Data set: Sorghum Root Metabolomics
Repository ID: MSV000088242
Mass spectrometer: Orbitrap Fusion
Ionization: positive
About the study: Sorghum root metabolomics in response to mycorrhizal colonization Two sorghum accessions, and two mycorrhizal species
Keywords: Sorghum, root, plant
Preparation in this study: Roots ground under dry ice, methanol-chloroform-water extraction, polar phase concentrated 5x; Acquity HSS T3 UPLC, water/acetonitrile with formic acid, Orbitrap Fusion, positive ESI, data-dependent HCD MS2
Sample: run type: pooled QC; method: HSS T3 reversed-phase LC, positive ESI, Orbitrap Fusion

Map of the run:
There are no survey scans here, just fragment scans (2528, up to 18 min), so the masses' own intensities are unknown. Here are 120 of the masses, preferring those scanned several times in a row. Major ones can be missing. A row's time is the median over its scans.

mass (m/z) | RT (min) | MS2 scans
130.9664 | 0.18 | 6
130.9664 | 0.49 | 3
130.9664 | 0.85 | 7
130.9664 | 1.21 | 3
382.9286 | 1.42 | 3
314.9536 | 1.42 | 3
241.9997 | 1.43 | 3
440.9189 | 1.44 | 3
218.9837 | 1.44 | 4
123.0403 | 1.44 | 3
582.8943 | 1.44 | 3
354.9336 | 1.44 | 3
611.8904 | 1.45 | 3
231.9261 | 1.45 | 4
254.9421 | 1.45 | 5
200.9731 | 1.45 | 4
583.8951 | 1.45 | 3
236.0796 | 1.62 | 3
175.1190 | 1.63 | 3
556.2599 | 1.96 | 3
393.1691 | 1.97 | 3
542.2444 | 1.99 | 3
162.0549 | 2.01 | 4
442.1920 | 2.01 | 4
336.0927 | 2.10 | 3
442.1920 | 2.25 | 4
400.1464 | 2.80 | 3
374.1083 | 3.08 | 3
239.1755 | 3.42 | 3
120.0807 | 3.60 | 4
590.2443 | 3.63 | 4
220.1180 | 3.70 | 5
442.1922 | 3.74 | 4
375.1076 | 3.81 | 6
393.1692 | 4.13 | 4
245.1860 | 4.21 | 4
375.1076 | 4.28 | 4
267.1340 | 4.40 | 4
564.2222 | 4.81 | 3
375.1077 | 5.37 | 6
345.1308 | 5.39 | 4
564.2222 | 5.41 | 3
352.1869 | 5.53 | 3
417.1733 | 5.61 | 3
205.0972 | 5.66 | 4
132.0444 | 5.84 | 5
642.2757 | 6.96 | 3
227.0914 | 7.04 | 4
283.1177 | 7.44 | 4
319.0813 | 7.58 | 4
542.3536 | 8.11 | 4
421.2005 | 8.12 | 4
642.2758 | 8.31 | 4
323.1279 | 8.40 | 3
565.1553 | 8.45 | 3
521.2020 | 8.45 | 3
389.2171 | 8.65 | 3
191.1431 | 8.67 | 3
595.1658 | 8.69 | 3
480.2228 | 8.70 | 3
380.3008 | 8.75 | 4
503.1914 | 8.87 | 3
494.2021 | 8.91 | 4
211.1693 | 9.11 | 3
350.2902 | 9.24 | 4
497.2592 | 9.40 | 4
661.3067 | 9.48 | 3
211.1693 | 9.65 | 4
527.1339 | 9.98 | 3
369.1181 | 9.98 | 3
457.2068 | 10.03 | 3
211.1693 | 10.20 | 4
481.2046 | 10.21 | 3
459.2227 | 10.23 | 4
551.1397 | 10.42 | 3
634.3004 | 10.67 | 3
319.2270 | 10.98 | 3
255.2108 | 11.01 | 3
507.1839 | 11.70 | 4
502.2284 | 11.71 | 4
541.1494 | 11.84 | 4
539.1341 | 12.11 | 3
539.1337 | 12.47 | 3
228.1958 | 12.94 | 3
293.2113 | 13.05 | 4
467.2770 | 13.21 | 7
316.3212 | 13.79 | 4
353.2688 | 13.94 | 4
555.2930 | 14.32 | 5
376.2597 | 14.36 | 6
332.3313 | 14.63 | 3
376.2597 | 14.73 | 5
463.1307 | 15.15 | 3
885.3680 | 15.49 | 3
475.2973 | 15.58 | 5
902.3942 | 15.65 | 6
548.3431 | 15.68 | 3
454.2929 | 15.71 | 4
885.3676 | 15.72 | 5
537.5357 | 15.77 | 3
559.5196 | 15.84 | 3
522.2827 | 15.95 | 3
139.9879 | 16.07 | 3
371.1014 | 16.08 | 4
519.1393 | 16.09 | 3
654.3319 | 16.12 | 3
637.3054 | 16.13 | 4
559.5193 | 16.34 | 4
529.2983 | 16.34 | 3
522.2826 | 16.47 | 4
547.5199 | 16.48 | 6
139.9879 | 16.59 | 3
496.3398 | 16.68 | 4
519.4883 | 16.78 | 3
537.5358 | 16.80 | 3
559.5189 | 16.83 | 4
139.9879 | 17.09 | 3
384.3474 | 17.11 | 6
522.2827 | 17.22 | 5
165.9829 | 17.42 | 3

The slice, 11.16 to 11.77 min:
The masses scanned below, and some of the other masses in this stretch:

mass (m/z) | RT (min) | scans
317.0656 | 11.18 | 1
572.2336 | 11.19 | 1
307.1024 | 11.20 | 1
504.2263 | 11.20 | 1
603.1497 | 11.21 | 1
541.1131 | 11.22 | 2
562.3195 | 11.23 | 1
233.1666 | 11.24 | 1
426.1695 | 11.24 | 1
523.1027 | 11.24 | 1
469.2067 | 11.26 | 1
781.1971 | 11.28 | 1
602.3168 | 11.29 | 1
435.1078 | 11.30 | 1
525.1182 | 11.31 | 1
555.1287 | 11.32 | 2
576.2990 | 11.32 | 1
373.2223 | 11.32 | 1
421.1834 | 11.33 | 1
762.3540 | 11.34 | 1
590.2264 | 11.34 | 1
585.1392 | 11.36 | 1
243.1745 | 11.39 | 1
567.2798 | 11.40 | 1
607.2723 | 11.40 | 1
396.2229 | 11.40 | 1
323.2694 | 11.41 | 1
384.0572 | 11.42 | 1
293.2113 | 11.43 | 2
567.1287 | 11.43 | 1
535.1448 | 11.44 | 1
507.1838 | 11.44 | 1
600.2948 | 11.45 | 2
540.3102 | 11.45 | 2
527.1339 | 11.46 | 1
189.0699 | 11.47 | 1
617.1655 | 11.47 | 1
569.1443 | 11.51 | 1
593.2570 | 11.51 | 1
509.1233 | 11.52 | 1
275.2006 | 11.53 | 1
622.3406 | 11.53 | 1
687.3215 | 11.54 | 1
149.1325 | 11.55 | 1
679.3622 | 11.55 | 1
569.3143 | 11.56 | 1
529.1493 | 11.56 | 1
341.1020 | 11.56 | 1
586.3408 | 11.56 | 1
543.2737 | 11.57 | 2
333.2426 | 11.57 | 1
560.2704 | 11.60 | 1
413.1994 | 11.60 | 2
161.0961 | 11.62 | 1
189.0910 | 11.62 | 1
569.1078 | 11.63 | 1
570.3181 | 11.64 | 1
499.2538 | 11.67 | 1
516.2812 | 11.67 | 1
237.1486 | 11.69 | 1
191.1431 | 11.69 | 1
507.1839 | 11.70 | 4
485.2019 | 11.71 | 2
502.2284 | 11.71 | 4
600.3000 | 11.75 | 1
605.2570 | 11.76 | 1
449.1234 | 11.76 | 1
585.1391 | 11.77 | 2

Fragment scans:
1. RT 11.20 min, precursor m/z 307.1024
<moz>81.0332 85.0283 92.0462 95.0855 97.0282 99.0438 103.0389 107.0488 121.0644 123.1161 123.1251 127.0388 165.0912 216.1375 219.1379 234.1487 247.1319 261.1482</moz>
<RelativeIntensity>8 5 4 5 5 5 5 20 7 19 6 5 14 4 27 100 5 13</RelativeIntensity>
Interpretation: Ion formula probably C12H19O9+. The call may need more than this one scan. Some main peaks are unassigned, so the spectrum may be mixed.

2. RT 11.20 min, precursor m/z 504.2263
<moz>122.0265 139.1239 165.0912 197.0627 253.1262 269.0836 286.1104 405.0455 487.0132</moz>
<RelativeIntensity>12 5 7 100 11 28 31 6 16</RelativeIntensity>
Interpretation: Ion formula probably C23H38NO9S+.
Fragment ions: 286.1104 = C13H20NO4S+; 269.0836 = C13H17O4S+; 197.0627 = C10H13O2S+; 165.0912 = C10H13O2+; 122.0265 = C3H8NO2S+

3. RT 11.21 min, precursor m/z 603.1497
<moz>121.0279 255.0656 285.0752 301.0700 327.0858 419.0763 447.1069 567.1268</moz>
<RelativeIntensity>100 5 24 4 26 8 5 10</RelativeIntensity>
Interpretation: Ion formula probably C32H27O12+.
Fragment ions: 567.1268 = C32H23O10+ (2 H2O lost); 447.1069 = C25H19O8+ (C7H8O4 lost); 327.0858 = C18H15O6+; 301.0700 = C16H13O6+; 285.0752 = C16H13O5+; 121.0279 = C7H5O2+
Candidates for C32H26O12 [M+H]+, with the chance of each: Kelletinin I, O=C(OCC(OC(=O)c1ccc(O)cc1)C(COC(=O)c1ccc(O)cc1)OC(=O)c1ccc(O)cc1)c1ccc(O)cc1, p=0.41; not listed, p=0.59

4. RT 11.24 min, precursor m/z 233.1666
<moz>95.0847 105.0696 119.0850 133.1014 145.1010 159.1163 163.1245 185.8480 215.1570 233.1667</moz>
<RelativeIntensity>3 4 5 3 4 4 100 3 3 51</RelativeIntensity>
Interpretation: Ion formula probably C12H26O2P+. A better scan would help confirm this.

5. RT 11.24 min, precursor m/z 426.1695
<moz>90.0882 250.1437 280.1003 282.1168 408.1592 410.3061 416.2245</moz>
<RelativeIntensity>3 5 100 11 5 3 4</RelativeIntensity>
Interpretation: Ion formula probably C19H28N3O6S+.

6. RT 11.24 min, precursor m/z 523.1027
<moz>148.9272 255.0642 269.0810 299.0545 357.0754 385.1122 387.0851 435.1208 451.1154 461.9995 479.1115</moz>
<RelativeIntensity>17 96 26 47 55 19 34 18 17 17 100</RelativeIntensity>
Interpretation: Ion formula probably C30H19O9+.
Fragment ions: 479.1115 = C29H19O7+ (CO2 lost); 451.1154 = C28H19O6+ (C2O3 lost); 435.1208 = C28H19O5+ (C2O4 lost); 387.0851 = C23H15O6+ (C7H4O3 lost); 357.0754 = C22H13O5+ (C8H6O4 lost); 299.0545 = C16H11O6+; 255.0642 = C15H11O4+

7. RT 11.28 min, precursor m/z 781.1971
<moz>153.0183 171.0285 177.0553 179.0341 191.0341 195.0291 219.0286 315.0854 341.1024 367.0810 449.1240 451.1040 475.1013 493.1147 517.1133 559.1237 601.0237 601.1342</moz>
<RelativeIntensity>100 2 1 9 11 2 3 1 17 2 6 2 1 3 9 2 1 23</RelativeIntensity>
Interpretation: Ion formula probably C38H37O18+.
Fragment ions: 191.0341 = C10H7O4+; 179.0341 = C9H7O4+; 153.0183 = C7H5O4+

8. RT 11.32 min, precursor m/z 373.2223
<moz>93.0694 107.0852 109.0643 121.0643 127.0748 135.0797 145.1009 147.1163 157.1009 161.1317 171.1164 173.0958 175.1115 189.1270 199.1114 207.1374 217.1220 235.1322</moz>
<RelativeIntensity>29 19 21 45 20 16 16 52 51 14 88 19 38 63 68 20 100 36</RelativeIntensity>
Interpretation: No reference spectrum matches. Candidate ion formulas, none certain: C19H33O7+, score 0.72. If right, neutral C19H32O7, [M+H]+. Assuming C19H33O7+: fragment formulas: 207.1374 C13H19O2+, 199.1114 C14H15O+, 189.1270 C13H17O+, 175.1115 C12H15O+, 173.0958 C12H13O+, 171.1164 C13H15+, 161.1317 C12H17+, 157.1009 C12H13+, 147.1163 C11H15+, 145.1009 C11H13+, 135.0797 C9H11O+, 127.0748 C7H11O2+, 121.0643 C8H9O+, 109.0643 C7H9O+, 107.0852 C8H11+, 93.0694 C7H9+.

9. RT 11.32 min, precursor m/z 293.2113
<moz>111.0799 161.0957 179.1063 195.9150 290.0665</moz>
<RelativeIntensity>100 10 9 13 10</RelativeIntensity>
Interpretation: Ion formula C18H29O3+; adduct and structure open.
Fragment ions: 179.1063 = C11H15O2+ (C7H14O lost); 161.0957 = C11H13O+ (C7H16O2 lost); 111.0799 = C7H11O+ (C11H18O2 lost)

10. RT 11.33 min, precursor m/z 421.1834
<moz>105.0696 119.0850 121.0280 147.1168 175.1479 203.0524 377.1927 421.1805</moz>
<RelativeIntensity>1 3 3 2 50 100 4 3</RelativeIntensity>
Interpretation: C20H30NaO8+; most likely C20H30O8 as [M+Na]+. No structure assigned.
Fragment ions: 421.1805 = C20H30NaO8+ precursor; 203.0524 = C6H12NaO6+; 175.1479 = C13H19+

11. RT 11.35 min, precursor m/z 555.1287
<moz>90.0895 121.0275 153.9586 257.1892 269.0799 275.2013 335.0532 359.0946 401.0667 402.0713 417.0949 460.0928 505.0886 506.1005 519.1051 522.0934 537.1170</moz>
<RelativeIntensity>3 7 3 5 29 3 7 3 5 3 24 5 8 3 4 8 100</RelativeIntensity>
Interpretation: C31H23O10+; most likely C31H22O10 as [M+H]+. No structure assigned.
Fragment ions: 537.1170 = C31H21O9+ (H2O lost); 519.1051 = C31H19O8+ (2 H2O lost); 505.0886 = C30H17O8+; 417.0949 = C24H17O7+ (C7H6O3 lost); 335.0532 = C19H11O6+; 269.0799 = C16H13O4+; 121.0275 = C7H5O2+

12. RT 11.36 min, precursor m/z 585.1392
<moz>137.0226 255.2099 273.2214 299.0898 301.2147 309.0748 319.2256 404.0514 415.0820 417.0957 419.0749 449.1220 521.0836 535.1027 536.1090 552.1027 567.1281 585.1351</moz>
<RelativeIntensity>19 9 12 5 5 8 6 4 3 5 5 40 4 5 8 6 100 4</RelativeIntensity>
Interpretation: Ion formula probably C32H25O11+.
Fragment ions: 585.1351 = C32H25O11+ precursor; 567.1281 = C32H23O10+ (H2O lost); 449.1220 = C25H21O8+ (C7H4O3 lost); 419.0749 = C23H15O8+ (C9H10O3 lost); 417.0957 = C24H17O7+ (C8H8O4 lost); 309.0748 = C18H13O5+; 299.0898 = C17H15O5+; 137.0226 = C7H5O3+

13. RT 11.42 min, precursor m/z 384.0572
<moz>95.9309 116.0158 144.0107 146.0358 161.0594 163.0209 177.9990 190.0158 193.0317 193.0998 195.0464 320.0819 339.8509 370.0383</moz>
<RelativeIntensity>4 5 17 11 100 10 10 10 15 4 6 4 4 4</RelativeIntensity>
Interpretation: Ion formula probably C16H18NO6S2+.
Fragment ions: 195.0464 = C10H11O2S+ (C6H7NO4S lost); 193.0317 = C10H9O2S+ (C6H9NO4S lost); 190.0158 = C6H8NO4S+ (C10H10O2S lost); 177.9990 = C5H8NO2S2+; 163.0209 = C9H7OS+; 161.0594 = C10H9O2+; 146.0358 = C9H6O2+•; 144.0107 = C5H6NO2S+; 116.0158 = C4H6NOS+

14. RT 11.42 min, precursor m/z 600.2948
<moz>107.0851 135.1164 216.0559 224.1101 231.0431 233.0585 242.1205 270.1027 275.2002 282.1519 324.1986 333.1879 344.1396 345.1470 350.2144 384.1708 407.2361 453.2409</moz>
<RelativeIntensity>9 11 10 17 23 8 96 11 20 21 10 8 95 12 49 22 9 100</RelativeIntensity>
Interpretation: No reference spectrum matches. Candidate ion formulas, none certain: C28H46N3O9S+, score 0.38. Small ions: 135.1164 C10H15+, 107.0851 C8H11+.

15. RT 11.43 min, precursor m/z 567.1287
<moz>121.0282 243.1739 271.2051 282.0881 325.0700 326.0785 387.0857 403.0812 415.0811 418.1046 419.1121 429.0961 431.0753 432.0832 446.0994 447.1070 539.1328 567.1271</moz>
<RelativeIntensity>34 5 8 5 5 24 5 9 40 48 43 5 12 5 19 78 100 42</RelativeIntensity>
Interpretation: C32H23O10+; most likely C32H22O10 as [M+H]+. No structure assigned.
Fragment ions: 567.1271 = C32H23O10+ precursor; 539.1328 = C31H23O9+ (CO lost); 447.1070 = C25H19O8+ (C7H4O2 lost); 446.0994 = C25H18O8+•; 431.0753 = C24H15O8+ (C8H8O2 lost); 429.0961 = C25H17O7+ (C7H6O3 lost); 419.1121 = C24H19O7+ (C8H4O3 lost); 387.0857 = C23H15O6+ (C9H8O4 lost); 325.0700 = C18H13O6+; 121.0282 = C7H5O2+

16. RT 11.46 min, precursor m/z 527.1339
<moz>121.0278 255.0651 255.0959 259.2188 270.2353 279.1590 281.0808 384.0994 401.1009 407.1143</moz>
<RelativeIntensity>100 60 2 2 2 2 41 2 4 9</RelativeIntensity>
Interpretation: Ion formula probably C30H23O9+.
Fragment ions: 401.1009 = C24H17O6+ (C6H6O3 lost); 281.0808 = C17H13O4+; 255.0651 = C15H11O4+; 121.0278 = C7H5O2+

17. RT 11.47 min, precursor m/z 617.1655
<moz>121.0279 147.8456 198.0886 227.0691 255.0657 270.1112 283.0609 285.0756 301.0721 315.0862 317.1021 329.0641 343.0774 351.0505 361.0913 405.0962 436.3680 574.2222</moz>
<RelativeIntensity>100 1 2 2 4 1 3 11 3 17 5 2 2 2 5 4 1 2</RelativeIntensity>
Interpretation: Ion formula probably C33H29O12+.
Fragment ions: 361.0913 = C18H17O8+; 315.0862 = C17H15O6+; 285.0756 = C16H13O5+; 121.0279 = C7H5O2+
Candidates for C33H28O12 [M+H]+, with the chance of each: O=C(OCCC(OC(=O)c1ccc(O)cc1)C(COC(=O)c1ccc(O)cc1)OC(=O)c1ccc(O)cc1)c1ccc(O)cc1, p=0.08; O=C(OCC(COC(=O)c1cccc(O)c1)(COC(=O)c1cccc(O)c1)COC(=O)c1cccc(O)c1)c1cccc(O)c1, p=0.05; O=C(OCC(COC(=O)c1ccccc1O)(COC(=O)c1ccccc1O)COC(=O)c1ccccc1O)c1ccccc1O, p=0.04; O=C(OCC(COC(=O)c1ccc(O)cc1)(COC(=O)c1ccc(O)cc1)COC(=O)c1ccc(O)cc1)c1ccc(O)cc1, p=0.04; not listed, p=0.79

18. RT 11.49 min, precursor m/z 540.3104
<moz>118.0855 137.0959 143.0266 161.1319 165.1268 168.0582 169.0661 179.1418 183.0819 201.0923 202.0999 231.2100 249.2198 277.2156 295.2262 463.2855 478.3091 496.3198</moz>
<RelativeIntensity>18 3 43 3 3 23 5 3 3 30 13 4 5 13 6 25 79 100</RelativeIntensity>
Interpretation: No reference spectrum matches. Candidate ion formulas, none certain: C27H46N3O6S+, score 0.10. Losses from the precursor: CO2 to 496.3198. Small ions: 118.0855 C5H12NO2+.

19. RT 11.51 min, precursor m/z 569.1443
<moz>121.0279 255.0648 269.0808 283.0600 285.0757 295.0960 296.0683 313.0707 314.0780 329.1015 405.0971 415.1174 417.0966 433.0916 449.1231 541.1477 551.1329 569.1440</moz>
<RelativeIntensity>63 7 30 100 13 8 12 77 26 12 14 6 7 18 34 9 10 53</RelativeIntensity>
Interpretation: Ion formula probably C32H25O10+.
Fragment ions: 569.1440 = C32H25O10+ precursor; 551.1329 = C32H23O9+ (H2O lost); 541.1477 = C31H25O9+ (CO lost); 417.0966 = C24H17O7+ (C8H8O3 lost); 415.1174 = C25H19O6+ (C7H6O4 lost); 329.1015 = C18H17O6+; 314.0780 = C17H14O6+•; 295.0960 = C18H15O4+; 285.0757 = C16H13O5+; 283.0600 = C16H11O5+; 269.0808 = C16H13O4+; 255.0648 = C15H11O4+; 121.0279 = C7H5O2+

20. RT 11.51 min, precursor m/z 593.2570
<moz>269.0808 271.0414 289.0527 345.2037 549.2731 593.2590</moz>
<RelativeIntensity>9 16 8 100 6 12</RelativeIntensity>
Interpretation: C28H42NaO12+; most likely C28H42O12 as [M+Na]+. No structure assigned.

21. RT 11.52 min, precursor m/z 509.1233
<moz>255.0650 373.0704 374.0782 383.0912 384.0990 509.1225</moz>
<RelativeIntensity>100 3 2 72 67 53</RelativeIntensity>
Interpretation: Ion formula probably C30H21O8+. Another ion of the same compound would help confirm this.
Fragment ions: 509.1225 = C30H21O8+ precursor; 384.0990 = C24H16O5+•; 255.0650 = C15H11O4+

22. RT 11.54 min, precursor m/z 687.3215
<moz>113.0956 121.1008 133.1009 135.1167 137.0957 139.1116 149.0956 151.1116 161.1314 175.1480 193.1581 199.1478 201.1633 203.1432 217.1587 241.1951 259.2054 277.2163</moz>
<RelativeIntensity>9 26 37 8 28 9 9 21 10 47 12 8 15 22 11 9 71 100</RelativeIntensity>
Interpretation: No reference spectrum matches. Formula: undetermined. Small ions: 151.1116 C10H15O+, 149.0956 C10H13O+, 139.1116 C9H15O+, 137.0957 C9H13O+, 135.1167 C10H15+, 133.1009 C10H13+, 121.1008 C9H13+, 113.0956 C7H13O+.

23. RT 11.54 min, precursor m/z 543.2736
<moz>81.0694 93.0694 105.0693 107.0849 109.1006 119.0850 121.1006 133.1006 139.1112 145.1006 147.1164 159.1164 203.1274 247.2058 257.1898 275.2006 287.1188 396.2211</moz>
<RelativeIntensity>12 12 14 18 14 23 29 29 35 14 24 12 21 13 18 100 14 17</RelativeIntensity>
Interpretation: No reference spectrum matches. Formula: undetermined. Small ions: 159.1164 C12H15+, 147.1164 C11H15+, 145.1006 C11H13+, 139.1112 C9H15O+, 133.1006 C10H13+, 121.1006 C9H13+, 119.0850 C9H11+, 109.1006 C8H13+, 107.0849 C8H11+, 105.0693 C8H9+, 93.0694 C7H9+, 81.0694 C6H9+.

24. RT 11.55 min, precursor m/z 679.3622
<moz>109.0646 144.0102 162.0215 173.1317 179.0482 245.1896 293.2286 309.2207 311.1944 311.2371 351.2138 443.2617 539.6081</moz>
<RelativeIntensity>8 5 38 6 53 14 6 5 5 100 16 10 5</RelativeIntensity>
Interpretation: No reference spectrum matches. Formula: undetermined. Small ions: 173.1317 C13H17+, 109.0646 C7H9O+.

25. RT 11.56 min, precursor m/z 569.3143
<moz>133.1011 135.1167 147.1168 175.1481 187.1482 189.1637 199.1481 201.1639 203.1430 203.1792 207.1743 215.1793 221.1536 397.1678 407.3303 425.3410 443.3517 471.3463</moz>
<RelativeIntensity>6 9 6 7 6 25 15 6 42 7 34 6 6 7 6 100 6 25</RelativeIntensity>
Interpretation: C30H49O8S+; most likely C30H48O8S as [M+H]+. No structure assigned.
Fragment ions: 471.3463 = C30H47O4+ (H2O4S lost); 443.3517 = C29H47O3+ (CH2O5S lost); 425.3410 = C29H45O2+ (CH4O6S lost); 407.3303 = C29H43O+; 221.1536 = C14H21O2+; 215.1793 = C16H23+; 207.1743 = C14H23O+; 203.1792 = C15H23+; 203.1430 = C14H19O+; 201.1639 = C15H21+; 199.1481 = C15H19+; 189.1637 = C14H21+; 187.1482 = C14H19+; 175.1481 = C13H19+; 147.1168 = C11H15+; 135.1167 = C10H15+; 133.1011 = C10H13+

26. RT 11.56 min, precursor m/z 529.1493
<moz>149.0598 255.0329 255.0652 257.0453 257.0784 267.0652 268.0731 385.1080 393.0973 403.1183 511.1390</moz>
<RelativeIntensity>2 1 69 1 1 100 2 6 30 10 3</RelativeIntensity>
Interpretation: C30H25O9+; most likely C30H24O9 as [M+H]+. No structure assigned.

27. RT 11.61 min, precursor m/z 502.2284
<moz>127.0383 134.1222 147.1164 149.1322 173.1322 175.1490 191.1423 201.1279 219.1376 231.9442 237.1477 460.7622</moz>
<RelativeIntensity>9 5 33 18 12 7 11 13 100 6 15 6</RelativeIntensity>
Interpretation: C23H36NO11+; most likely C23H32O11 as [M+NH4]+. No structure assigned.
Fragment ions: 237.1477 = C14H21O3+; 219.1376 = C14H19O2+; 191.1423 = C13H19O+; 173.1322 = C13H17+; 149.1322 = C11H17+; 147.1164 = C11H15+; 127.0383 = C6H7O3+

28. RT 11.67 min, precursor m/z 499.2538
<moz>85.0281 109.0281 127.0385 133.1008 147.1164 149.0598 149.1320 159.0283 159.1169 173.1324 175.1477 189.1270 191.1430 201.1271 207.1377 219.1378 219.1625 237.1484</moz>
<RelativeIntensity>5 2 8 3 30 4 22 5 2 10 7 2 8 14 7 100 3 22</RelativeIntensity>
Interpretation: Ion formula probably C25H39O10+.
Fragment ions: 237.1484 = C14H21O3+; 219.1378 = C14H19O2+; 207.1377 = C13H19O2+; 201.1271 = C14H17O+; 191.1430 = C13H19O+; 175.1477 = C13H19+; 173.1324 = C13H17+; 159.0283 = C6H7O5+; 149.1320 = C11H17+; 149.0598 = C9H9O2+; 147.1164 = C11H15+; 127.0385 = C6H7O3+; 85.0281 = C4H5O2+

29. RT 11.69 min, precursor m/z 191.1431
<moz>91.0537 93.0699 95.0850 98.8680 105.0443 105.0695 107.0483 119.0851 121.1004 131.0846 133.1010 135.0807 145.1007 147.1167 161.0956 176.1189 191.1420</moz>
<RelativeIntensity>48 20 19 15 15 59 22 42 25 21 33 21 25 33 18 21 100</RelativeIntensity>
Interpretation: Ion formula C13H19O+; adduct and structure open.
Fragment ions: 191.1420 = C13H19O+ precursor; 176.1189 = C12H16O+•; 161.0956 = C11H13O+ (C2H6 lost); 147.1167 = C11H15+ (C2H4O lost); 145.1007 = C11H13+ (C2H6O lost); 135.0807 = C9H11O+ (C4H8 lost); 133.1010 = C10H13+ (C3H6O lost); 131.0846 = C10H11+ (C3H8O lost); 121.1004 = C9H13+ (C4H6O lost); 119.0851 = C9H11+ (C4H8O lost); 107.0483 = C7H7O+ (C6H12 lost); 105.0695 = C8H9+ (C5H10O lost); 95.0850 = C7H11+ (C6H8O lost); 93.0699 = C7H9+ (C6H10O lost); 91.0537 = C7H7+ (C6H12O lost)

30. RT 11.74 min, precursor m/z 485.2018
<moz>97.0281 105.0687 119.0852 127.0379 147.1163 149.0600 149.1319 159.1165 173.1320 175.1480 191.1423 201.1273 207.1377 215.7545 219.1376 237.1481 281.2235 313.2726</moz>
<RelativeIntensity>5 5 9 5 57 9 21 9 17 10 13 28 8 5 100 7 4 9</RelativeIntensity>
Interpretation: Elutes with scan 27, and together they fit one molecule, C23H32O11, as [M+NH4]+ there and [M+H]+ here. So this ion is probably C23H33O11+.
Fragment ions: 237.1481 = C14H21O3+; 219.1376 = C14H19O2+; 207.1377 = C13H19O2+; 201.1273 = C14H17O+; 191.1423 = C13H19O+; 175.1480 = C13H19+; 173.1320 = C13H17+; 159.1165 = C12H15+; 149.1319 = C11H17+; 149.0600 = C9H9O2+; 147.1163 = C11H15+; 127.0379 = C6H7O3+; 119.0852 = C9H11+; 105.0687 = C8H9+; 97.0281 = C5H5O2+

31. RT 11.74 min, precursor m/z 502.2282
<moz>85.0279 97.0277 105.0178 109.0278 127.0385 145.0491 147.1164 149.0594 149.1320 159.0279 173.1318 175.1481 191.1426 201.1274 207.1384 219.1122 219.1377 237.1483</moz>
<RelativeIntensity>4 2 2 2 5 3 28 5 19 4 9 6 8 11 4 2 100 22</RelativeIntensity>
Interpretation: C23H36NO11+; most likely C23H32O11 as [M+NH4]+. No structure assigned.
Fragment ions: 237.1483 = C14H21O3+; 219.1377 = C14H19O2+; 201.1274 = C14H17O+; 191.1426 = C13H19O+; 175.1481 = C13H19+; 173.1318 = C13H17+; 149.1320 = C11H17+; 149.0594 = C9H9O2+; 147.1164 = C11H15+; 127.0385 = C6H7O3+; 85.0279 = C4H5O2+

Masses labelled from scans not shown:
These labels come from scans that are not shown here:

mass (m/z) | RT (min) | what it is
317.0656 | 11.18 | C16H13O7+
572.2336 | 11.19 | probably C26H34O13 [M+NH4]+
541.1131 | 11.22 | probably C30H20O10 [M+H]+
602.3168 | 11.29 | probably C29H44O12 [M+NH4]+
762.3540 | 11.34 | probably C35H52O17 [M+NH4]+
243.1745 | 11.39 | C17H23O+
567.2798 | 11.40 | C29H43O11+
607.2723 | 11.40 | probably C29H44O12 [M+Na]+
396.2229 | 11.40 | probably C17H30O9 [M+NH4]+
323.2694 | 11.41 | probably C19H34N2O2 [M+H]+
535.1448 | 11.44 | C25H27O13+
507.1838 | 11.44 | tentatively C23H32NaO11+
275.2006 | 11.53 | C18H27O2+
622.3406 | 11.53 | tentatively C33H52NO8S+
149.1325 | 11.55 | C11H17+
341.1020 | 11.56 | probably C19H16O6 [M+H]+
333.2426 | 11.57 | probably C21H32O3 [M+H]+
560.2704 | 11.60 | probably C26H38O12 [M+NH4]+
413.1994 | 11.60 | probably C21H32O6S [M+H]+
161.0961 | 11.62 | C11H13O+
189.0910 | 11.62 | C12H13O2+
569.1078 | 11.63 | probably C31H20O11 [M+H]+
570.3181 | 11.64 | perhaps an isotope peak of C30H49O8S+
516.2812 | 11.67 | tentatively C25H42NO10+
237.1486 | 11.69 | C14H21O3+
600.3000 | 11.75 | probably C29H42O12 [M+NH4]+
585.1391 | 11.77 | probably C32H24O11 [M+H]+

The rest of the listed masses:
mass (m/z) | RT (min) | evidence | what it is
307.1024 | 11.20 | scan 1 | tentatively C12H19O9+ (the spectrum may be mixed)
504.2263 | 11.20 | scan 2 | tentatively C23H38NO9S+
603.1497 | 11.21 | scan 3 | tentatively C32H27O12+
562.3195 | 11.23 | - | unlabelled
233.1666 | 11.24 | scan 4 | tentatively C12H26O2P+
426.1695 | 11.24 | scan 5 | tentatively C19H28N3O6S+
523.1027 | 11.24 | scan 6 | tentatively C30H19O9+
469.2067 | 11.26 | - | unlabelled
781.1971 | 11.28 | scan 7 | tentatively C38H37O18+
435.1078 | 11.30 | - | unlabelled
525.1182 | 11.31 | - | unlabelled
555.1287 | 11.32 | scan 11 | probably C31H22O10 [M+H]+
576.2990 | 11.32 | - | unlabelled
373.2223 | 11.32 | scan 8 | unlabelled
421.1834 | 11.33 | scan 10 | probably C20H30O8 [M+Na]+
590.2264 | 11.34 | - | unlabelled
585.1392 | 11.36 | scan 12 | tentatively C32H25O11+
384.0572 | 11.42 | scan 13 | tentatively C16H18NO6S2+
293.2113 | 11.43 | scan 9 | C18H29O3+
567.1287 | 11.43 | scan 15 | probably C32H22O10 [M+H]+
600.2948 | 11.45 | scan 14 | unlabelled
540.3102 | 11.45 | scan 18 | unlabelled
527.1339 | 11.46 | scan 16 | tentatively C30H23O9+
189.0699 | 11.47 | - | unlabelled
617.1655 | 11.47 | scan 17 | tentatively C33H29O12+
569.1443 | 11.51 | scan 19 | tentatively C32H25O10+
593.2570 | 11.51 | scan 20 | probably C28H42O12 [M+Na]+
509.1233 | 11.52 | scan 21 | tentatively C30H21O8+
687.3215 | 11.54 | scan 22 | unlabelled
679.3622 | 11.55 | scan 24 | unlabelled
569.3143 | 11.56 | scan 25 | probably C30H48O8S [M+H]+
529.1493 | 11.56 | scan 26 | probably C30H24O9 [M+H]+
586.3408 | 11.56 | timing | probably [M+NH4]+ of the molecule that gives 569.3143 (C30H48O8S)
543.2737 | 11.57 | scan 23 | unlabelled
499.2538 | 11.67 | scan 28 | tentatively C25H39O10+
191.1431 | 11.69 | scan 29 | C13H19O+
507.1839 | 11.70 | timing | probably [M+Na]+ of the molecule that gives 502.2284 (C23H32O11)
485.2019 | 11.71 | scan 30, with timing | probably [M+H]+ of the molecule that gives 502.2284 (C23H32O11)
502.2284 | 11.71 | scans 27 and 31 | probably C23H32O11 [M+NH4]+
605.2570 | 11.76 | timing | probably [M+Na]+ of the molecule that gives 600.3000 (C29H42O12)
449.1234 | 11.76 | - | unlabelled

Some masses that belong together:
- At 11.56 min, 2 masses probably come from one molecule, C30H48O8S: 569.3143 [M+H]+ and 586.3408 [M+NH4]+.
- At 11.71 min, 3 masses probably come from one molecule, C23H32O11: 502.2284 [M+NH4]+, 485.2019 [M+H]+ and 507.1839 [M+Na]+.
- At 11.75 min, 2 masses probably come from one molecule, C29H42O12: 600.3000 [M+NH4]+ and 605.2570 [M+Na]+.